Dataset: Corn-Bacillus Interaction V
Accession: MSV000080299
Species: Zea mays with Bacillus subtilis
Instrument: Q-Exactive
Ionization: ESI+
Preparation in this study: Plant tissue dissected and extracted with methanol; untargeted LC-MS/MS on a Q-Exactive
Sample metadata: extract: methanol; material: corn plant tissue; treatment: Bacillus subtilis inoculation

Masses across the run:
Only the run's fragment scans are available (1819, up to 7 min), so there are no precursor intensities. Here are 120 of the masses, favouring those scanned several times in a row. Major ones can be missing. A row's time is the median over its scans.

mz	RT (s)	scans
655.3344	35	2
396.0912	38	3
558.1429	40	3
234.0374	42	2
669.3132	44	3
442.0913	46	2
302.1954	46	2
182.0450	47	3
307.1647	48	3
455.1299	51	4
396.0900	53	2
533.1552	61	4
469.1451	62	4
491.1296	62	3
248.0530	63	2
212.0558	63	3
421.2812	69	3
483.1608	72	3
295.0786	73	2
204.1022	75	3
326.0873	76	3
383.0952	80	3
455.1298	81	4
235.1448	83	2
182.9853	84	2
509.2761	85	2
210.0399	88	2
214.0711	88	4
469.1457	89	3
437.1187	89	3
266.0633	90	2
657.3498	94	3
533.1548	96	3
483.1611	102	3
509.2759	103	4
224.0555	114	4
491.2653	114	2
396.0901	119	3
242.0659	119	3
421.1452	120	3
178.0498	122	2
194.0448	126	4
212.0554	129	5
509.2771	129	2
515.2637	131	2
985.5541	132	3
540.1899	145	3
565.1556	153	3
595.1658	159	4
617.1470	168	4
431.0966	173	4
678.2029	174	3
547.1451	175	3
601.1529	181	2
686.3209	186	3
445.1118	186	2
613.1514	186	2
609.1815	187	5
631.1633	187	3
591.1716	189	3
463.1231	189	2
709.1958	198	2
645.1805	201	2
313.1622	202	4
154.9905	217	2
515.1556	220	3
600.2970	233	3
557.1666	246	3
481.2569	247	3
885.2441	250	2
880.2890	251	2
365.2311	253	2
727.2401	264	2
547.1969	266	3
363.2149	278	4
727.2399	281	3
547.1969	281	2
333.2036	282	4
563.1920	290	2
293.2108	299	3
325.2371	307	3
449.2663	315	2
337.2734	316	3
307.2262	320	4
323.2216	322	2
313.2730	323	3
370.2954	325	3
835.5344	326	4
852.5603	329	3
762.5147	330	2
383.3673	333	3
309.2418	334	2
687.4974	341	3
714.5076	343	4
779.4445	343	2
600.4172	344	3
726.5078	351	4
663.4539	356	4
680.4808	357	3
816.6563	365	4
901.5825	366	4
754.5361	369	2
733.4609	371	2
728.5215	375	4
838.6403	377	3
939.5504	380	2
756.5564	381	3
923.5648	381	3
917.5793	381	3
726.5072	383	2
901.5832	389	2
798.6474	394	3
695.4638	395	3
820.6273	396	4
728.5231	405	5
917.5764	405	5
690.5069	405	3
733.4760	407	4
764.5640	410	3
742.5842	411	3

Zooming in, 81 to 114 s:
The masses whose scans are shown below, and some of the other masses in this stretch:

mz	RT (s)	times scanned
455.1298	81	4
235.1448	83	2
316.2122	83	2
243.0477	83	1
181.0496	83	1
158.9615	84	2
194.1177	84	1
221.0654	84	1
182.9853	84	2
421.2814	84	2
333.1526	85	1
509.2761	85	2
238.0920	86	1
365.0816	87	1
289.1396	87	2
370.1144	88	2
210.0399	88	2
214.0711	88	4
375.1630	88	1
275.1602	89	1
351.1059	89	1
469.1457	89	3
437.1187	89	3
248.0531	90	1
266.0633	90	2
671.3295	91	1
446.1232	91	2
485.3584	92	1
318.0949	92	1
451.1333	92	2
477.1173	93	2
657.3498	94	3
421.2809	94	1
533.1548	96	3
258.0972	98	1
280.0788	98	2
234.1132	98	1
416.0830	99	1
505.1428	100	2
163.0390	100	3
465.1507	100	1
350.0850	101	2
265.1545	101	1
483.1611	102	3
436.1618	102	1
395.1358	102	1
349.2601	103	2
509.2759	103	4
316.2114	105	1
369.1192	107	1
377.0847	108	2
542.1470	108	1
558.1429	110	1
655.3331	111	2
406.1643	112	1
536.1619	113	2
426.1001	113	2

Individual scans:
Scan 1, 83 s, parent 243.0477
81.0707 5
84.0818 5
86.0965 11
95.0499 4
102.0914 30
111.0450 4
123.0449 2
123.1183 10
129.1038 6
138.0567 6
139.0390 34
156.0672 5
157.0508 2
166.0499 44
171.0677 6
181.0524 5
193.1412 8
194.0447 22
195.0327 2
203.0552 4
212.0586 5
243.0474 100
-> By mass alone: 111.0450 C6H7O2+. No formula scored well. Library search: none.

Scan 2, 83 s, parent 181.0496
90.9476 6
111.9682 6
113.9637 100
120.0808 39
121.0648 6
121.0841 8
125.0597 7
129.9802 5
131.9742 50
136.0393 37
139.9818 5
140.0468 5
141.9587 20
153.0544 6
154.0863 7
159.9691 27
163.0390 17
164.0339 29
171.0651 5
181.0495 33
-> Precursor loses H2O to 163.0390. No formula scored well. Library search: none.

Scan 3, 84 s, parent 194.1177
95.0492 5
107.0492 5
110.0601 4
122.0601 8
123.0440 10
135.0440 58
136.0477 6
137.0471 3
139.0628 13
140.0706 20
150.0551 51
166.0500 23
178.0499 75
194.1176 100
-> Ion formula C11H16NO2+; adduct and structure open.
Peak assignments: 95.0492 C6H7O+ | 107.0492 C7H7O+ | 110.0601 C6H8NO+ | 122.0601 C7H8NO+ | 123.0440 C7H7O2+ | 135.0440 C8H7O2+ | 139.0628 C7H9NO2+• | 140.0706 C7H10NO2+ | 150.0551 C8H8NO2+ | 194.1176 C11H16NO2+ precursor

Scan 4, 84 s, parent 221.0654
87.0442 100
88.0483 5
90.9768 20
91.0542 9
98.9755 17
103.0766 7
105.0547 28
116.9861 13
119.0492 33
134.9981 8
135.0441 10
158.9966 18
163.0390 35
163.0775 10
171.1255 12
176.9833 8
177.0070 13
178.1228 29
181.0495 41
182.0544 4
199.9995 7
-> Ion formula C8H13O7+; adduct and structure open. This ion alone may not settle the call. Much of the strong signal is not assigned to this ion.

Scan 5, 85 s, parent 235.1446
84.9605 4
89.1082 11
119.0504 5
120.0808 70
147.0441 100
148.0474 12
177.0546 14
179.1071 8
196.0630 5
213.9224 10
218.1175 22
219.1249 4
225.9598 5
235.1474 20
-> Likely Coumaroyl putrescin, NCCCCNC(=O)C=Cc1ccc(O)cc1 (C13H18N2O2, [M+H]+).
Structure candidates for C13H18N2O2 [M+H]+, most likely first: 0.86 Coumaroyl putrescin, NCCCCNC(=O)C=Cc1ccc(O)cc1 | 0.14 other
Peak assignments: 89.1082 C4H13N2+ (piece *NCCCCN) | 120.0808 C8H10N+ | 147.0441 C9H7O2+ coumaroyl acylium | 179.1071 C11H15O2+ | 218.1175 C13H16NO2+

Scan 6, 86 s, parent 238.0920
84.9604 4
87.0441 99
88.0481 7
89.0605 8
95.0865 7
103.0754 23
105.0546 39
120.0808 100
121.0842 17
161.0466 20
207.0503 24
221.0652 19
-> C8H16NO7+; most likely C8H12O7 as [M+NH4]+. No structure assigned.
Peak assignments: 87.0441 C4H7O2+ | 89.0605 C4H9O2+ | 95.0865 C7H11+ | 103.0754 C5H11O2+ | 105.0546 C4H9O3+ | 207.0503 C7H11O7+ | 221.0652 C8H13O7+

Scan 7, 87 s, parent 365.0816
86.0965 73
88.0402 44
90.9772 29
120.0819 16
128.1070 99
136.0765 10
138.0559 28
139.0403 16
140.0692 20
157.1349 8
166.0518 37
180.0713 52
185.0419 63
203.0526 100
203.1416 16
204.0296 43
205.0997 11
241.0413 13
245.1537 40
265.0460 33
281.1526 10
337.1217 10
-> By mass alone: 138.0559 C7H8NO2+, 136.0765 C8H10NO+, 88.0402 C3H6NO2+, 86.0965 C5H12N+. Commonly read as 86.0965 (leucine or isoleucine immonium), though other structures fit. No formula scored well. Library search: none.

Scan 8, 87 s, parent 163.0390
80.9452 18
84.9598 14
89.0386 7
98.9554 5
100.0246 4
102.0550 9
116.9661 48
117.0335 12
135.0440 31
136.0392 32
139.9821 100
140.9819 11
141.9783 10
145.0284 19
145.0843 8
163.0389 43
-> Best ion formula, uncertain: C9H7O3+. Much of the strong signal is not assigned to this ion.

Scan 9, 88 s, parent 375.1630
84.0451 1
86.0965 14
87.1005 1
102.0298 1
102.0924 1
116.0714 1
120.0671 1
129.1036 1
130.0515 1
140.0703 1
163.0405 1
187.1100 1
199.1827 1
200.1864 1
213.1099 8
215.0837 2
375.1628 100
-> Precursor loses C6H10O5 to 213.1099. By mass alone: 116.0714 C5H10NO2+, 86.0965 C5H12N+, 84.0451 C4H6NO+. Commonly read as 86.0965 (leucine or isoleucine immonium), though other structures fit. No formula scored well. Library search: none.

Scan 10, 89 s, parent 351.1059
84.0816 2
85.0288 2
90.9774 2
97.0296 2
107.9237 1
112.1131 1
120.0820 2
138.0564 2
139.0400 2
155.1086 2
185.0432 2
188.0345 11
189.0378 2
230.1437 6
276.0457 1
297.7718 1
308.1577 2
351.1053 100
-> By mass alone: 85.0288 C4H5O2+, 84.0816 C5H10N+. Commonly read as 84.0816 (lysine or pipecolate immonium), though other structures fit. No formula scored well. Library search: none.

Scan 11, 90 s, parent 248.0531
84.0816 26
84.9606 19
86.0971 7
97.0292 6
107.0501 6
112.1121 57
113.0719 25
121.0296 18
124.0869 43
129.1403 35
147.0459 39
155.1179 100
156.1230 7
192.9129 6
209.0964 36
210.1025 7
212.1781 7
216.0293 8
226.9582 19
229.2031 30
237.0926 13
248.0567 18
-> Ion formula C10H11NNaO5+; adduct and structure open. This ion alone may not settle the call. Much of the strong signal is not assigned to this ion.

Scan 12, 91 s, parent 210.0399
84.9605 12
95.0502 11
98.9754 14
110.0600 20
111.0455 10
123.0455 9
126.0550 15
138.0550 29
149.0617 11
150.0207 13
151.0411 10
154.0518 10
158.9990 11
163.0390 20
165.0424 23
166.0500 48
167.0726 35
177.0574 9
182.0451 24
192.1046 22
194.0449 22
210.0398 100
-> Ion formula C9H8NO5+; adduct and structure open. This scan alone may not settle the call.

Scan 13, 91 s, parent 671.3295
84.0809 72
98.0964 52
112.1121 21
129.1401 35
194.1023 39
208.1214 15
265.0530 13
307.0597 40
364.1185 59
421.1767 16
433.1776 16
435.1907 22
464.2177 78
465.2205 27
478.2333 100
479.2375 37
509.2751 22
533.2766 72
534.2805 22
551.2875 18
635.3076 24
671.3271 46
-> Precursor loses 2 H2O to 635.3076, C6H10O5 to 509.2751. By mass alone: 112.1121 C7H14N+, 98.0964 C6H12N+, 84.0809 C5H10N+. Commonly read as 84.0809 (lysine or pipecolate immonium), though other structures fit. No formula scored well. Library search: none.

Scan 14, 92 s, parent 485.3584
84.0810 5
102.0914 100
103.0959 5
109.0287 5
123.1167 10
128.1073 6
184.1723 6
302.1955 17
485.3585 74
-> Likely CC1(C)CC(OC(=O)CCC(=O)OC2CC(C)(C)N(CCO)C(C)(C)C2)CC(C)(C)N1CCO (C26H48N2O6, [M+H]+).
Structure candidates for C26H48N2O6 [M+H]+, most likely first: 0.72 CC1(C)CC(OC(=O)CCC(=O)OC2CC(C)(C)N(CCO)C(C)(C)C2)CC(C)(C)N1CCO | 0.04 CCON1C(C)(C)CC(OC(=O)CCC(=O)OC2CC(C)(C)N(OCC)C(C)(C)C2)CC1(C)C | 0.24 other
Peak assignments: 84.0810 C5H10N+ tetrahydropyridinium (piperidine type) | 102.0914 C5H12NO+ | 109.0287 C6H5O2+ | 123.1167 C9H15+ | 128.1073 C7H14NO+ | 302.1955 C15H28NO5+ (piece *OC(=O)CCC(=O)OC1CC(C)(C)N(CCO)C(C)(C)C1) | 485.3585 C26H49N2O6+ precursor

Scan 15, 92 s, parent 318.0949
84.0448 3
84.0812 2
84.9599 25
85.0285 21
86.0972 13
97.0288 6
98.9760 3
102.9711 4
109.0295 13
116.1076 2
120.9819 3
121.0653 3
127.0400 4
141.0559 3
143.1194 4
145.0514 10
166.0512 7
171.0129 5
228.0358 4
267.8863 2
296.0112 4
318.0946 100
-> By mass alone: 121.0653 C8H9O+, 116.1076 C6H14NO+, 97.0288 C5H5O2+, 86.0972 C5H12N+, 85.0285 C4H5O2+, 84.0812 C5H10N+, 84.0448 C4H6NO+. Commonly read as 86.0972 (leucine or isoleucine immonium), though other structures fit. No formula scored well. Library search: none.

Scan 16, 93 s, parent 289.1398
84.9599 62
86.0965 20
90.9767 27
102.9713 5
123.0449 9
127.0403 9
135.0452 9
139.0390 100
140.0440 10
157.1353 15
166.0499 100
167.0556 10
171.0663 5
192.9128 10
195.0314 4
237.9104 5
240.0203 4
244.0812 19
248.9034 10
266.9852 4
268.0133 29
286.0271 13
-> Best ion formula, uncertain: C12H21N2O6+. Much of the strong signal is not assigned to this ion.

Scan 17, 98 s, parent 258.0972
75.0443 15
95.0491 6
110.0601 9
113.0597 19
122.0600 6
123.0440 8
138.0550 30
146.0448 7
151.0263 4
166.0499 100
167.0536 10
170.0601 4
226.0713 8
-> C11H16NO6+; most likely C11H15NO6 as [M+H]+. No structure assigned.
Peak assignments: 75.0443 C3H7O2+ | 95.0491 C6H7O+ | 110.0601 C6H8NO+ | 113.0597 C6H9O2+ | 122.0600 C7H8NO+ | 123.0440 C7H7O2+ | 138.0550 C7H8NO2+ | 146.0448 C5H8NO4+ | 166.0499 C8H8NO3+ | 226.0713 C10H12NO5+

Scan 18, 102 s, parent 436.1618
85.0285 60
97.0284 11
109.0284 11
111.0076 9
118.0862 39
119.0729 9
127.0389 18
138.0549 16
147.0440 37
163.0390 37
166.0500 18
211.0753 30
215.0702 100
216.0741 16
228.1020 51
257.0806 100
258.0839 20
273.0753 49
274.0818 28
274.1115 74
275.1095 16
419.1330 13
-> C21H26NO9+; most likely C21H25NO9 as [M+H]+. No structure assigned.
Structure candidates for C21H25NO9 [M+H]+, most likely first: 0.15 NC(Cc1ccc(Oc2ccc(OC3OC(CO)C(O)C(O)C3O)cc2)cc1)C(=O)O (in silico) | 0.85 other
Peak assignments: 85.0285 C4H5O2+ | 97.0284 C5H5O2+ | 109.0284 C6H5O2+ | 111.0076 C5H3O3+ | 118.0862 C5H12NO2+ | 127.0389 C6H7O3+ | 138.0549 C7H8NO2+ | 147.0440 C9H7O2+ | 163.0390 C9H7O3+ | 166.0500 C8H8NO3+ | 211.0753 C14H11O2+ | 215.0702 C13H11O3+ | 228.1020 C14H14NO2+ | 257.0806 C15H13O4+ | 273.0753 C15H13O5+ | 419.1330 C21H23O9+

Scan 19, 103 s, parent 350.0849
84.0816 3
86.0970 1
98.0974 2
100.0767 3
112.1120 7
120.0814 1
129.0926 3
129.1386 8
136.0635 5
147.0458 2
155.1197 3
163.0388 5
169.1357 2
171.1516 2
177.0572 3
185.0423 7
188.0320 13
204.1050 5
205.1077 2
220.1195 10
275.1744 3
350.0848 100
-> Best ion formula, uncertain: C14H17NNaO8+.

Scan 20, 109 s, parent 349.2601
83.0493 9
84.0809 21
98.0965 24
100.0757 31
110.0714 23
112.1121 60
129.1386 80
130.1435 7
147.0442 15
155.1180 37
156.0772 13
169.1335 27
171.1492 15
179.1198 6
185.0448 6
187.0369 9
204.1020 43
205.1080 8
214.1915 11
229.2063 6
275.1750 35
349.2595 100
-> Best ion formula, uncertain: C19H33N4O2+.
Structure candidates for C19H32N4O2 [M+H]+, most likely first: 0.09 8-(4-hydroxyphenyl)-1,5,9,13-tetrazacycloheptadecan-6-one, OC1=NCCCNCCCCNCCCNC(c2ccc(O)cc2)C1 (in silico) | 0.04 8-(3-hydroxyphenyl)-1,5,9,13-tetrazacycloheptadecan-6-one, O=C1CC(c2cccc(O)c2)NCCCNCCCCNCCCN1 | 0.03 NCCCNCCCCNCCCNC(=O)C=Cc1ccc(O)cc1 (in silico) | 0.84 other
Peak assignments: 83.0493 C5H7O+ | 84.0809 C5H10N+ | 98.0965 C6H12N+ | 100.0757 C5H10NO+ | 110.0714 C5H8N3+ | 112.1121 C7H14N+ | 129.1386 C7H17N2+ | 147.0442 C9H7O2+ | 155.1180 C8H15N2O+ | 156.0772 C6H10N3O2+ | 169.1335 C9H17N2O+ | 171.1492 C9H19N2O+ | 204.1020 C12H14NO2+ | 214.1915 C11H24N3O+ | 275.1750 C16H23N2O2+ | 349.2595 C19H33N4O2+ precursor

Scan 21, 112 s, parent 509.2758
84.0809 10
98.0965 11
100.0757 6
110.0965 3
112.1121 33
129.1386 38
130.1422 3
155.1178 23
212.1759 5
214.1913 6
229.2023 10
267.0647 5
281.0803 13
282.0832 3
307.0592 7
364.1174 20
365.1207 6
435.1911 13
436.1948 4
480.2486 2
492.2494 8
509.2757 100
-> C28H37N4O5+; most likely C28H36N4O5 as [M+H]+. No structure assigned.
Peak assignments: 84.0809 C5H10N+ | 98.0965 C6H12N+ | 100.0757 C5H10NO+ | 110.0965 C7H12N+ | 112.1121 C7H14N+ | 129.1386 C7H17N2+ | 155.1178 C8H15N2O+ | 212.1759 C11H22N3O+ | 214.1913 C11H24N3O+ | 229.2023 C11H25N4O+ | 267.0647 C16H11O4+ | 281.0803 C17H13O4+ | 307.0592 C18H11O5+ | 364.1174 C21H18NO5+ | 435.1911 C25H27N2O5+ | 480.2486 C27H34N3O5+ | 492.2494 C28H34N3O5+ | 509.2757 C28H37N4O5+ precursor

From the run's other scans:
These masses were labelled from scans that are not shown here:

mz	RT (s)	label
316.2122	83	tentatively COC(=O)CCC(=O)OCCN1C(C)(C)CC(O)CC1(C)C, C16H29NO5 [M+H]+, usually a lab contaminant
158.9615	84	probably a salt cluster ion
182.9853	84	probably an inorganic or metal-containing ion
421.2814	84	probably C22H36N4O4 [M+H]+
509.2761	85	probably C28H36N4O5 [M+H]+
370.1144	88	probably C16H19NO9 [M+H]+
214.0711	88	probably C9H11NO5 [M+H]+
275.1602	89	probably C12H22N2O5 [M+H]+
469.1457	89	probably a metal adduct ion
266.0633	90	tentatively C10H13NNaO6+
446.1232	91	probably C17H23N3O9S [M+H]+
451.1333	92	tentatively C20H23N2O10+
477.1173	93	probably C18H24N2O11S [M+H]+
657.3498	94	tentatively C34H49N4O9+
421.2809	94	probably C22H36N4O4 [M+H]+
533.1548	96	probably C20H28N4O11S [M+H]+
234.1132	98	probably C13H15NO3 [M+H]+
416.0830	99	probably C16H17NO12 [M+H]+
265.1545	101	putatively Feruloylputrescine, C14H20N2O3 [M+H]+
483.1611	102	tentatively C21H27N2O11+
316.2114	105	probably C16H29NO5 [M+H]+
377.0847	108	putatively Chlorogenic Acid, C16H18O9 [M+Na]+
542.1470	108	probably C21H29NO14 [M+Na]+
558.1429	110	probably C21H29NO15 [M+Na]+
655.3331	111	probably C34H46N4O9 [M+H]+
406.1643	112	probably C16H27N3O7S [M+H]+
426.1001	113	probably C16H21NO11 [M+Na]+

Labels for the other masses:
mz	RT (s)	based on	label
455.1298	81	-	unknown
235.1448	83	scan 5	likely Coumaroyl putrescin, C13H18N2O2 [M+H]+
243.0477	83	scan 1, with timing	probably [M+Na]+ of the molecule that gives 238.0920 (C8H12O7)
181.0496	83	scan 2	unknown
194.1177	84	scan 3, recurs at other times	C11H16NO2+ (perhaps background, or a peak's tail)
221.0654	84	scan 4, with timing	probably [M+H]+ of the molecule that gives 238.0920 (C8H12O7)
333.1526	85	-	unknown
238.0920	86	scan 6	probably C8H12O7 [M+NH4]+
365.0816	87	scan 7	unknown
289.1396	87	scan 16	tentatively C12H21N2O6+ (the spectrum may be mixed)
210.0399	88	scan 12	probably C9H8NO5+
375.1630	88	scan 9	unknown
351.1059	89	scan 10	unknown
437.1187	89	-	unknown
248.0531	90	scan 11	probably C10H11NNaO5+ (the spectrum may be mixed)
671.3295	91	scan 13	unknown
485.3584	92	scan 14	likely CC1(C)CC(OC(=O)CCC(=O)OC2CC(C)(C)N(CCO)C(C)(C)C2)CC(C)(C)N1CCO, C26H48N2O6 [M+H]+, usually a lab contaminant
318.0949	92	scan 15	unknown
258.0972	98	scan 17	probably C11H15NO6 [M+H]+
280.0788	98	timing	probably [M+Na]+ of the molecule that gives 258.0972 (C11H15NO6)
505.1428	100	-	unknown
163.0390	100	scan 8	tentatively C9H7O3+ (the spectrum may be mixed)
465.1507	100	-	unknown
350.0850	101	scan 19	tentatively C14H17NNaO8+
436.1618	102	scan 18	probably C21H25NO9 [M+H]+
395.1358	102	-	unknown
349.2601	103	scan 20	tentatively C19H33N4O2+
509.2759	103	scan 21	probably C28H36N4O5 [M+H]+
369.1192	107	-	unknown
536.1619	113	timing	probably [M+H]+ of the molecule that gives 558.1429 (C21H29NO15)

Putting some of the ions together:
- At 86 s, 3 masses probably come from one molecule, C8H12O7: 238.0920 [M+NH4]+, 221.0654 [M+H]+ and 243.0477 [M+Na]+.
- At 98 s, 2 masses probably come from one molecule, C11H15NO6: 258.0972 [M+H]+ and 280.0788 [M+Na]+.
- At 110 s, 2 masses probably come from one molecule, C21H29NO15: 558.1429 [M+Na]+ and 536.1619 [M+H]+.